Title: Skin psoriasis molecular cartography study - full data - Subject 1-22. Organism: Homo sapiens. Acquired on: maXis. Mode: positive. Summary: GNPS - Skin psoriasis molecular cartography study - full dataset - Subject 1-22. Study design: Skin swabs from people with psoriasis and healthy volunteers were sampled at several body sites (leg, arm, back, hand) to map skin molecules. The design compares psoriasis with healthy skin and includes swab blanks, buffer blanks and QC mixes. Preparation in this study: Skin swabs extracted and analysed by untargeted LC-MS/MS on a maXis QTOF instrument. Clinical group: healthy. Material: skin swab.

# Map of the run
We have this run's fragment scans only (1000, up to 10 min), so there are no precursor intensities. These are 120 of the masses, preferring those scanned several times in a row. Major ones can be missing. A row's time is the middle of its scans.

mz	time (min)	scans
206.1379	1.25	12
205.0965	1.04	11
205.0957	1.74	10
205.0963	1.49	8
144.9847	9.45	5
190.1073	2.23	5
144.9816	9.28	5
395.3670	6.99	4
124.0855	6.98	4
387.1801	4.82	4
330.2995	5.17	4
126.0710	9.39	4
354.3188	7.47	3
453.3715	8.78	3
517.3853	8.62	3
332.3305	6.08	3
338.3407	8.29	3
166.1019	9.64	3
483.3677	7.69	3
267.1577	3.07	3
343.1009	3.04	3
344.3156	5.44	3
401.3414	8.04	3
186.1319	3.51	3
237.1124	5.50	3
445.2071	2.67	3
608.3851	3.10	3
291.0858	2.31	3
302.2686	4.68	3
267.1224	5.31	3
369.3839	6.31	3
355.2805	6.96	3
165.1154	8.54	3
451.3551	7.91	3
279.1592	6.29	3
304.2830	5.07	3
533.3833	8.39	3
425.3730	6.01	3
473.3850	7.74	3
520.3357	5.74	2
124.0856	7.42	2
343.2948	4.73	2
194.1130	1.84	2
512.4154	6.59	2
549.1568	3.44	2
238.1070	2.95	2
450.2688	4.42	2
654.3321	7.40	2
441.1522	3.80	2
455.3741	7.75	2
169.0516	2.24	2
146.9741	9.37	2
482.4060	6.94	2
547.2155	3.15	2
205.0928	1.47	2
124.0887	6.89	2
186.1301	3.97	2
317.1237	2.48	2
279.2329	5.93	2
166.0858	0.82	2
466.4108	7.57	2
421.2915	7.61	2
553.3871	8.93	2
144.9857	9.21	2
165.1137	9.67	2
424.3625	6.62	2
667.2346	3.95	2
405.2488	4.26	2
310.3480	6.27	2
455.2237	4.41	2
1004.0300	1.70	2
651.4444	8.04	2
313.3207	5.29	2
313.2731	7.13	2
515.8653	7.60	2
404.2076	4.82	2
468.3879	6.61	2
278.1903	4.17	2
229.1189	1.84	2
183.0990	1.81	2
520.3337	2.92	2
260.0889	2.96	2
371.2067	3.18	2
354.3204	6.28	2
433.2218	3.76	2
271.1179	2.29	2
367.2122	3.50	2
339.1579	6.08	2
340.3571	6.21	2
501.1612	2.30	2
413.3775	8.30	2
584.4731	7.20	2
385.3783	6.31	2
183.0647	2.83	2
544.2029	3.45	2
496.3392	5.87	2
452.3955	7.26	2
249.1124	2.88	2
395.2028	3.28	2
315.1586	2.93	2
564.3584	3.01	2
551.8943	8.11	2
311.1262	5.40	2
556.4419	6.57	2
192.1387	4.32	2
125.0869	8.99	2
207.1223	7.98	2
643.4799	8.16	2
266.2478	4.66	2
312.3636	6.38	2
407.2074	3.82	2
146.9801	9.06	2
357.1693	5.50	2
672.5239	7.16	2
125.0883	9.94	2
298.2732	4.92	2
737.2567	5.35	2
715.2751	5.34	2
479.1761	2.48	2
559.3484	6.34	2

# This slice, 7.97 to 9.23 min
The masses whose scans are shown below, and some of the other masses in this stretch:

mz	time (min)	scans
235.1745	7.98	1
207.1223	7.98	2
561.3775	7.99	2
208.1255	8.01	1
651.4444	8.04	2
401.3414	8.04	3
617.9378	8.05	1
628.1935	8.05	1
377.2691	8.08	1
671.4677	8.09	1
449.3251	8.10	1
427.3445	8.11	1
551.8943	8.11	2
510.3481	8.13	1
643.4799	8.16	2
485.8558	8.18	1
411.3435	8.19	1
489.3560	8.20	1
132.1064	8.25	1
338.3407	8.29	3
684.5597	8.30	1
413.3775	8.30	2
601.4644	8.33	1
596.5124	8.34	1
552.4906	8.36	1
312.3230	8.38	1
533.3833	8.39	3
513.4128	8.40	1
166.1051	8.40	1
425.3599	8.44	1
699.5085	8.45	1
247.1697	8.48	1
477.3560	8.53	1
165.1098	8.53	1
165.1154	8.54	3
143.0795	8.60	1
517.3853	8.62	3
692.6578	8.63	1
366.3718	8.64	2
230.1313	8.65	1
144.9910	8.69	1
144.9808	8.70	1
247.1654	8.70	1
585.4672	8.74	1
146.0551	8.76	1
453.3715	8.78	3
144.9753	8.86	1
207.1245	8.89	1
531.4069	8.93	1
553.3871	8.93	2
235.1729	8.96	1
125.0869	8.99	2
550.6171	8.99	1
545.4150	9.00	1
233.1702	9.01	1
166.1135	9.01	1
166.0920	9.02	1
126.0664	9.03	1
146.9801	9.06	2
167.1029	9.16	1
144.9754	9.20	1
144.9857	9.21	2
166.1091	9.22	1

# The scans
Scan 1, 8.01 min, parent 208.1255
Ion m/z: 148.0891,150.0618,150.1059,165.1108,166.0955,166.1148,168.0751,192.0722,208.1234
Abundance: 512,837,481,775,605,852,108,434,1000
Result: Best ion formula, uncertain: C10H15N4O+. The selected precursor is its M+1 isotope peak.

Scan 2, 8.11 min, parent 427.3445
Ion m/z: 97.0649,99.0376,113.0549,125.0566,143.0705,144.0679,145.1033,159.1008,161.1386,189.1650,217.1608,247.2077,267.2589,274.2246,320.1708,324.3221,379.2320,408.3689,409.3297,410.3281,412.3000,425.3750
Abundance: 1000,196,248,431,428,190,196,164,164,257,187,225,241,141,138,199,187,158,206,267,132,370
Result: Best ion formula, uncertain: C25H47O5+. A better scan would help confirm this. Some main peaks are unassigned, so the spectrum may be mixed.

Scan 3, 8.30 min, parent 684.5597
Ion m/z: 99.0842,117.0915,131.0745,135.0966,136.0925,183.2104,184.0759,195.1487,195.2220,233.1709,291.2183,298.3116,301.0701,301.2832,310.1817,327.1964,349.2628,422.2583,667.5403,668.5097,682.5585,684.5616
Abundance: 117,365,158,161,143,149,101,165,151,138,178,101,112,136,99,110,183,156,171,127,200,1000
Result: Best ion formula, uncertain: C36H78NO10+. A better scan would help confirm this.

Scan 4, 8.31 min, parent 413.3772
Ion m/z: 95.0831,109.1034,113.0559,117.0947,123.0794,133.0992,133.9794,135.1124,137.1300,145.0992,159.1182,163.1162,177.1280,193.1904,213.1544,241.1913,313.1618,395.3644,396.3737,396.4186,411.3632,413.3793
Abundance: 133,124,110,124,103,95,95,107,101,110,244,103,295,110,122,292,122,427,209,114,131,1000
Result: Composition C29H49O+; not identified further.

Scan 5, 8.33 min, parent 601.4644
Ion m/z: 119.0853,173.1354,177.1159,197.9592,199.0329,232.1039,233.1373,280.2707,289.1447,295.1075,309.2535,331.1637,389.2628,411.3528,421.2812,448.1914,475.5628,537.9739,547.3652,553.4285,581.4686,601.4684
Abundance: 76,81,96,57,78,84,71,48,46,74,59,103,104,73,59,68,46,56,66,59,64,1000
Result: Best ion formula, uncertain: C32H66NaO8+. This ion alone may not settle the call.

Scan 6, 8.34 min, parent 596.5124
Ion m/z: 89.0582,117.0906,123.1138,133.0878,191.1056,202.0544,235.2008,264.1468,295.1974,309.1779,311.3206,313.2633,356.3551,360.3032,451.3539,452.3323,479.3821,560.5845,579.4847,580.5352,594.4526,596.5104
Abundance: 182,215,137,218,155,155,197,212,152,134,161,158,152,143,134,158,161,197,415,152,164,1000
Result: Best ion formula, uncertain: C32H70NO8+. A better scan would help confirm this.

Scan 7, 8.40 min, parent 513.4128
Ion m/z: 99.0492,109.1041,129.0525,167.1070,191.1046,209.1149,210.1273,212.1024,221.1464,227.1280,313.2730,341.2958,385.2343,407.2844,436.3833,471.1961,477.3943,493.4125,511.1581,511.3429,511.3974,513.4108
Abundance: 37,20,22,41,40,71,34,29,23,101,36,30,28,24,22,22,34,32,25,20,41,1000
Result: Best ion formula, uncertain: C28H58NaO6+. This ion alone may not settle the call.

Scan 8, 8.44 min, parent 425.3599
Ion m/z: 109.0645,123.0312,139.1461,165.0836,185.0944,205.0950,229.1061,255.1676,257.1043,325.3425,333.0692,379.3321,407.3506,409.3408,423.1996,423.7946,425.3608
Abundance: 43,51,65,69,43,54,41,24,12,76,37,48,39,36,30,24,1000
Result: Best ion formula, uncertain: C24H50NaO4+. This ion alone may not settle the call.

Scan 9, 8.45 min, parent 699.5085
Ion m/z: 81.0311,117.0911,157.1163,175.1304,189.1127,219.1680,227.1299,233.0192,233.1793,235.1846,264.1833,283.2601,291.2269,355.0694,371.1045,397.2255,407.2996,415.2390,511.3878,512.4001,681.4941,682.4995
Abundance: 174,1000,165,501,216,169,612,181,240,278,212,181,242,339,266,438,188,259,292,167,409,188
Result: Best ion formula, uncertain: C39H71O10+. A better scan would help confirm this.

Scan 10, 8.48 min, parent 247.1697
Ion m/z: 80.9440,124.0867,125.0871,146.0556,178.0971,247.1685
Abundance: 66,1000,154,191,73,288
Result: Best ion formula, uncertain: C16H23O2+. A better scan would help confirm this. Some main peaks are unassigned, so the spectrum may be mixed.

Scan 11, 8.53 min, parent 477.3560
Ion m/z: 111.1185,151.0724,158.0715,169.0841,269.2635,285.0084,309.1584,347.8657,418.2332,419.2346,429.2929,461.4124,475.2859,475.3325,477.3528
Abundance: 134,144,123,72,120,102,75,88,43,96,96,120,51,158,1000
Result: Best ion formula, uncertain: C27H50NaO5+. This ion alone may not settle the call.

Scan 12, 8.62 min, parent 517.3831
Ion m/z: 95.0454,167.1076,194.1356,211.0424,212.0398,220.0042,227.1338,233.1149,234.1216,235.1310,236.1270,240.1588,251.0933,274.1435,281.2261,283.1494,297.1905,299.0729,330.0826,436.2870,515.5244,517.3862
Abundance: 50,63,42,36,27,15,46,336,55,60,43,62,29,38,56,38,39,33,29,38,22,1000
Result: C30H54NaO5+; most likely C30H54O5 as [M+Na]+. No structure assigned. A better scan would help confirm this.
Annotated peaks: 95.0454 = C4H8NaO+ | 167.1076 = C10H15O2+ | 233.1149 = C12H18NaO3+ | 281.2261 = C21H29+ | 517.3862 = precursor

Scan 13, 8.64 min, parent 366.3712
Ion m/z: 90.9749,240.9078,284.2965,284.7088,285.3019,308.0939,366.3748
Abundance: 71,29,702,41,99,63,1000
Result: C24H48NO+; most likely C24H47NO as [M+H]+. No structure assigned.
Candidates for C24H47NO [M+H]+, with the chance of each: N-cyclohexyloctadecanamide, CCCCCCCCCCCCCCCCCC(=O)NC1CCCCC1 (39%) | not listed (61%)
Annotated peaks: 284.2965 = C18H38NO+ (loss of C6H10) | 366.3748 = precursor

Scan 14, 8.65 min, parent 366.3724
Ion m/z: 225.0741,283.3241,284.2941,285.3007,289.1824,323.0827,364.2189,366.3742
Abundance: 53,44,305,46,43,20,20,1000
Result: Best ion formula, uncertain: C24H48NO+.
Candidates for C24H47NO [M+H]+, with the chance of each: N-cyclohexyloctadecanamide, CCCCCCCCCCCCCCCCCC(=O)NC1CCCCC1 (20%) | N-cyclohexyl-7-ethyl-2-pentylundecanamide, CCCCCC(CCCCC(CC)CCCC)C(=O)NC1CCCCC1 (4%) | N-(3-ethylcyclobutyl)octadecanamide, CCCCCCCCCCCCCCCCCC(=O)NC1CC(CC)C1 (4%) | not listed (72%)
Annotated peaks: 284.2941 = C18H38NO+ (loss of C6H10) | 366.3742 = precursor

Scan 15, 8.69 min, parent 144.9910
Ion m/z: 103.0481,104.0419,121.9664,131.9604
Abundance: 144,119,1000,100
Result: Reads as inorganic or metal-containing ion.

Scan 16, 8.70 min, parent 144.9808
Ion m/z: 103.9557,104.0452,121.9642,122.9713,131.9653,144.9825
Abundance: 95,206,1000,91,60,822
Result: Reads as inorganic or metal-containing ion.

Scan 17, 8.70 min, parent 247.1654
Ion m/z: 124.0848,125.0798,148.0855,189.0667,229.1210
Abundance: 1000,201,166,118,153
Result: Best ion formula, uncertain: C12H19N6+. A better scan would help confirm this. Some main peaks are unassigned, so the spectrum may be mixed.

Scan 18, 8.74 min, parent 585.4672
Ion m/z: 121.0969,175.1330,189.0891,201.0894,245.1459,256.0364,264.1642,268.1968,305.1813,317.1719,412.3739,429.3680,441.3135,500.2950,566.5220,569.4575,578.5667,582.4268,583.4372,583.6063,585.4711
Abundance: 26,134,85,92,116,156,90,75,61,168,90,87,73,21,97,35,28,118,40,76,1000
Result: Best ion formula, uncertain: C32H66NaO7+. This ion alone may not settle the call.

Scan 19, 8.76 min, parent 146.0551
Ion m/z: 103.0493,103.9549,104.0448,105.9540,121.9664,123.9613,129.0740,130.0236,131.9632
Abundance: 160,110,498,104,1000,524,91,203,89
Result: Best ion formula, uncertain: C4H8N3O3+. Some main peaks are unassigned, so the spectrum may be mixed.

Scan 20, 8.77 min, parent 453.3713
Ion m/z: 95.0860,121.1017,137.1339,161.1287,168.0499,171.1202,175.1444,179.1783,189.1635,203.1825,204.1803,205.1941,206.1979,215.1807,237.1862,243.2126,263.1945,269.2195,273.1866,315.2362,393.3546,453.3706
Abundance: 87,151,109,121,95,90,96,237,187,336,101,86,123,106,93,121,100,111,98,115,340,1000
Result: Composition C31H49O2+; not identified further.

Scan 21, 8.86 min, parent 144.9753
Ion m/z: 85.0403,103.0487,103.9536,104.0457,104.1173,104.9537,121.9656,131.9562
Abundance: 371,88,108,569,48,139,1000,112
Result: Reads as inorganic or metal-containing ion.

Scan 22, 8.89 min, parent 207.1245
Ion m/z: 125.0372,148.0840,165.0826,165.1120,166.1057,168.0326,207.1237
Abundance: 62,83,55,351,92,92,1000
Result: Composition C10H15N4O+; not identified further. A better scan would help confirm this.

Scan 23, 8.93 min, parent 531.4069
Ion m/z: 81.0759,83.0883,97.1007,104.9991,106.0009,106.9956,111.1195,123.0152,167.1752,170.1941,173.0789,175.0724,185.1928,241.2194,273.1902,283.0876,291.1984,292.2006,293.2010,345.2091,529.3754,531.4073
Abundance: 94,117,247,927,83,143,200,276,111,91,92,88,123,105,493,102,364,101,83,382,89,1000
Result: Composition C30H59O5S+; not identified further. A better scan would help confirm this.

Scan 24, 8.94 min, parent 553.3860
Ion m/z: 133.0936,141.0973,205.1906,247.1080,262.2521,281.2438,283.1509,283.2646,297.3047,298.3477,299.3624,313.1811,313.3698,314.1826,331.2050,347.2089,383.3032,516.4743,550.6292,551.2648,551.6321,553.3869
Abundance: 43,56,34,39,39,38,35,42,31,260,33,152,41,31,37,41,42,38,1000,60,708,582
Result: Best ion formula, uncertain: C33H54NaO5+. A better scan would help confirm this. Some main peaks are unassigned, so the spectrum may be mixed.

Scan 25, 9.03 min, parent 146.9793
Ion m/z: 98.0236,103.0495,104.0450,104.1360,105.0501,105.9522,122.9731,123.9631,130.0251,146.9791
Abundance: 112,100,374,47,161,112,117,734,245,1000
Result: No annotation.

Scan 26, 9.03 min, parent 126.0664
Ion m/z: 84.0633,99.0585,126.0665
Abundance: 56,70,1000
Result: Best ion formula, uncertain: C5H8N3O+. A better scan would help confirm this.

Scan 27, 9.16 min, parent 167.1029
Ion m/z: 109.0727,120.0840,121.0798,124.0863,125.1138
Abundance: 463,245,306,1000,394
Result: Best ion formula, uncertain: C6H11N6+.

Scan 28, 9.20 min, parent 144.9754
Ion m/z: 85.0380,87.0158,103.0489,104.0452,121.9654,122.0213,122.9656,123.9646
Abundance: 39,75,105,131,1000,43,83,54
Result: Reads as inorganic or metal-containing ion.

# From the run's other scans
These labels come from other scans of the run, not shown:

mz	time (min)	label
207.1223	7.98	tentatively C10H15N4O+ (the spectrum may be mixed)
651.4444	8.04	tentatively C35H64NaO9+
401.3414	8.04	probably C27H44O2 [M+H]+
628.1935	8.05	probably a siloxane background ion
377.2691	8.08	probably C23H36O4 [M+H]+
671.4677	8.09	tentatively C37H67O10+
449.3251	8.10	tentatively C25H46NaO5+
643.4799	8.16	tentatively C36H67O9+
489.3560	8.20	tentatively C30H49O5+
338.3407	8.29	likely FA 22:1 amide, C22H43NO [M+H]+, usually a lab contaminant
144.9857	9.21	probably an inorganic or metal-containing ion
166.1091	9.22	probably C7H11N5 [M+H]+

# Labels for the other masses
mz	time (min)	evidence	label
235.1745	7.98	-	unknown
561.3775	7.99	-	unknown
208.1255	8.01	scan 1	perhaps an isotope peak of C10H15N4O+
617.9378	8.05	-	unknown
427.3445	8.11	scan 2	tentatively C25H47O5+ (the spectrum may be mixed)
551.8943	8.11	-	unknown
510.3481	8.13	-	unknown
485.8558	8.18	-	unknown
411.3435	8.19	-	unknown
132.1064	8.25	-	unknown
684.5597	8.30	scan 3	tentatively C36H78NO10+
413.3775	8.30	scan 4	probably C29H49O+
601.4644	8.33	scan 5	tentatively C32H66NaO8+
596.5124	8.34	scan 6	tentatively C32H70NO8+
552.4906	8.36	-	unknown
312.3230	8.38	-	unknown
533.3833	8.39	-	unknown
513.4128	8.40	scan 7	tentatively C28H58NaO6+
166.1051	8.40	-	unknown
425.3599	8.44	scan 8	tentatively C24H50NaO4+
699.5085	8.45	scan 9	tentatively C39H71O10+
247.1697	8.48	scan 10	tentatively C16H23O2+ (the spectrum may be mixed)
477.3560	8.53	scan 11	tentatively C27H50NaO5+
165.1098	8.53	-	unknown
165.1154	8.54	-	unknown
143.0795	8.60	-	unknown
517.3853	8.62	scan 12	probably C30H54O5 [M+Na]+
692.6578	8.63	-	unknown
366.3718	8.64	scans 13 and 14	probably C24H47NO [M+H]+
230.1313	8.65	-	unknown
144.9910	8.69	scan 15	probably an inorganic or metal-containing ion
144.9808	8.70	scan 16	probably an inorganic or metal-containing ion
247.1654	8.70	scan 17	tentatively C12H19N6+ (the spectrum may be mixed)
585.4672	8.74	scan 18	tentatively C32H66NaO7+
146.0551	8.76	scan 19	tentatively C4H8N3O3+ (the spectrum may be mixed)
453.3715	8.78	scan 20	probably C31H49O2+
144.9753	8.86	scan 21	probably an inorganic or metal-containing ion
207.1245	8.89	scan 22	probably C10H15N4O+
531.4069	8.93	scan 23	probably C30H59O5S+
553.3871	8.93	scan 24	tentatively C33H54NaO5+ (the spectrum may be mixed)
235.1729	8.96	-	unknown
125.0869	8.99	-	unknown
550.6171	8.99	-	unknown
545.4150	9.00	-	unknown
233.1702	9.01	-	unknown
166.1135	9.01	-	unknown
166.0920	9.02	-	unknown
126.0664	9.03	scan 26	tentatively C5H8N3O+
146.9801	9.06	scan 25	unknown
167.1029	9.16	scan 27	tentatively C6H11N6+
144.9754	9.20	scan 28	probably an inorganic or metal-containing ion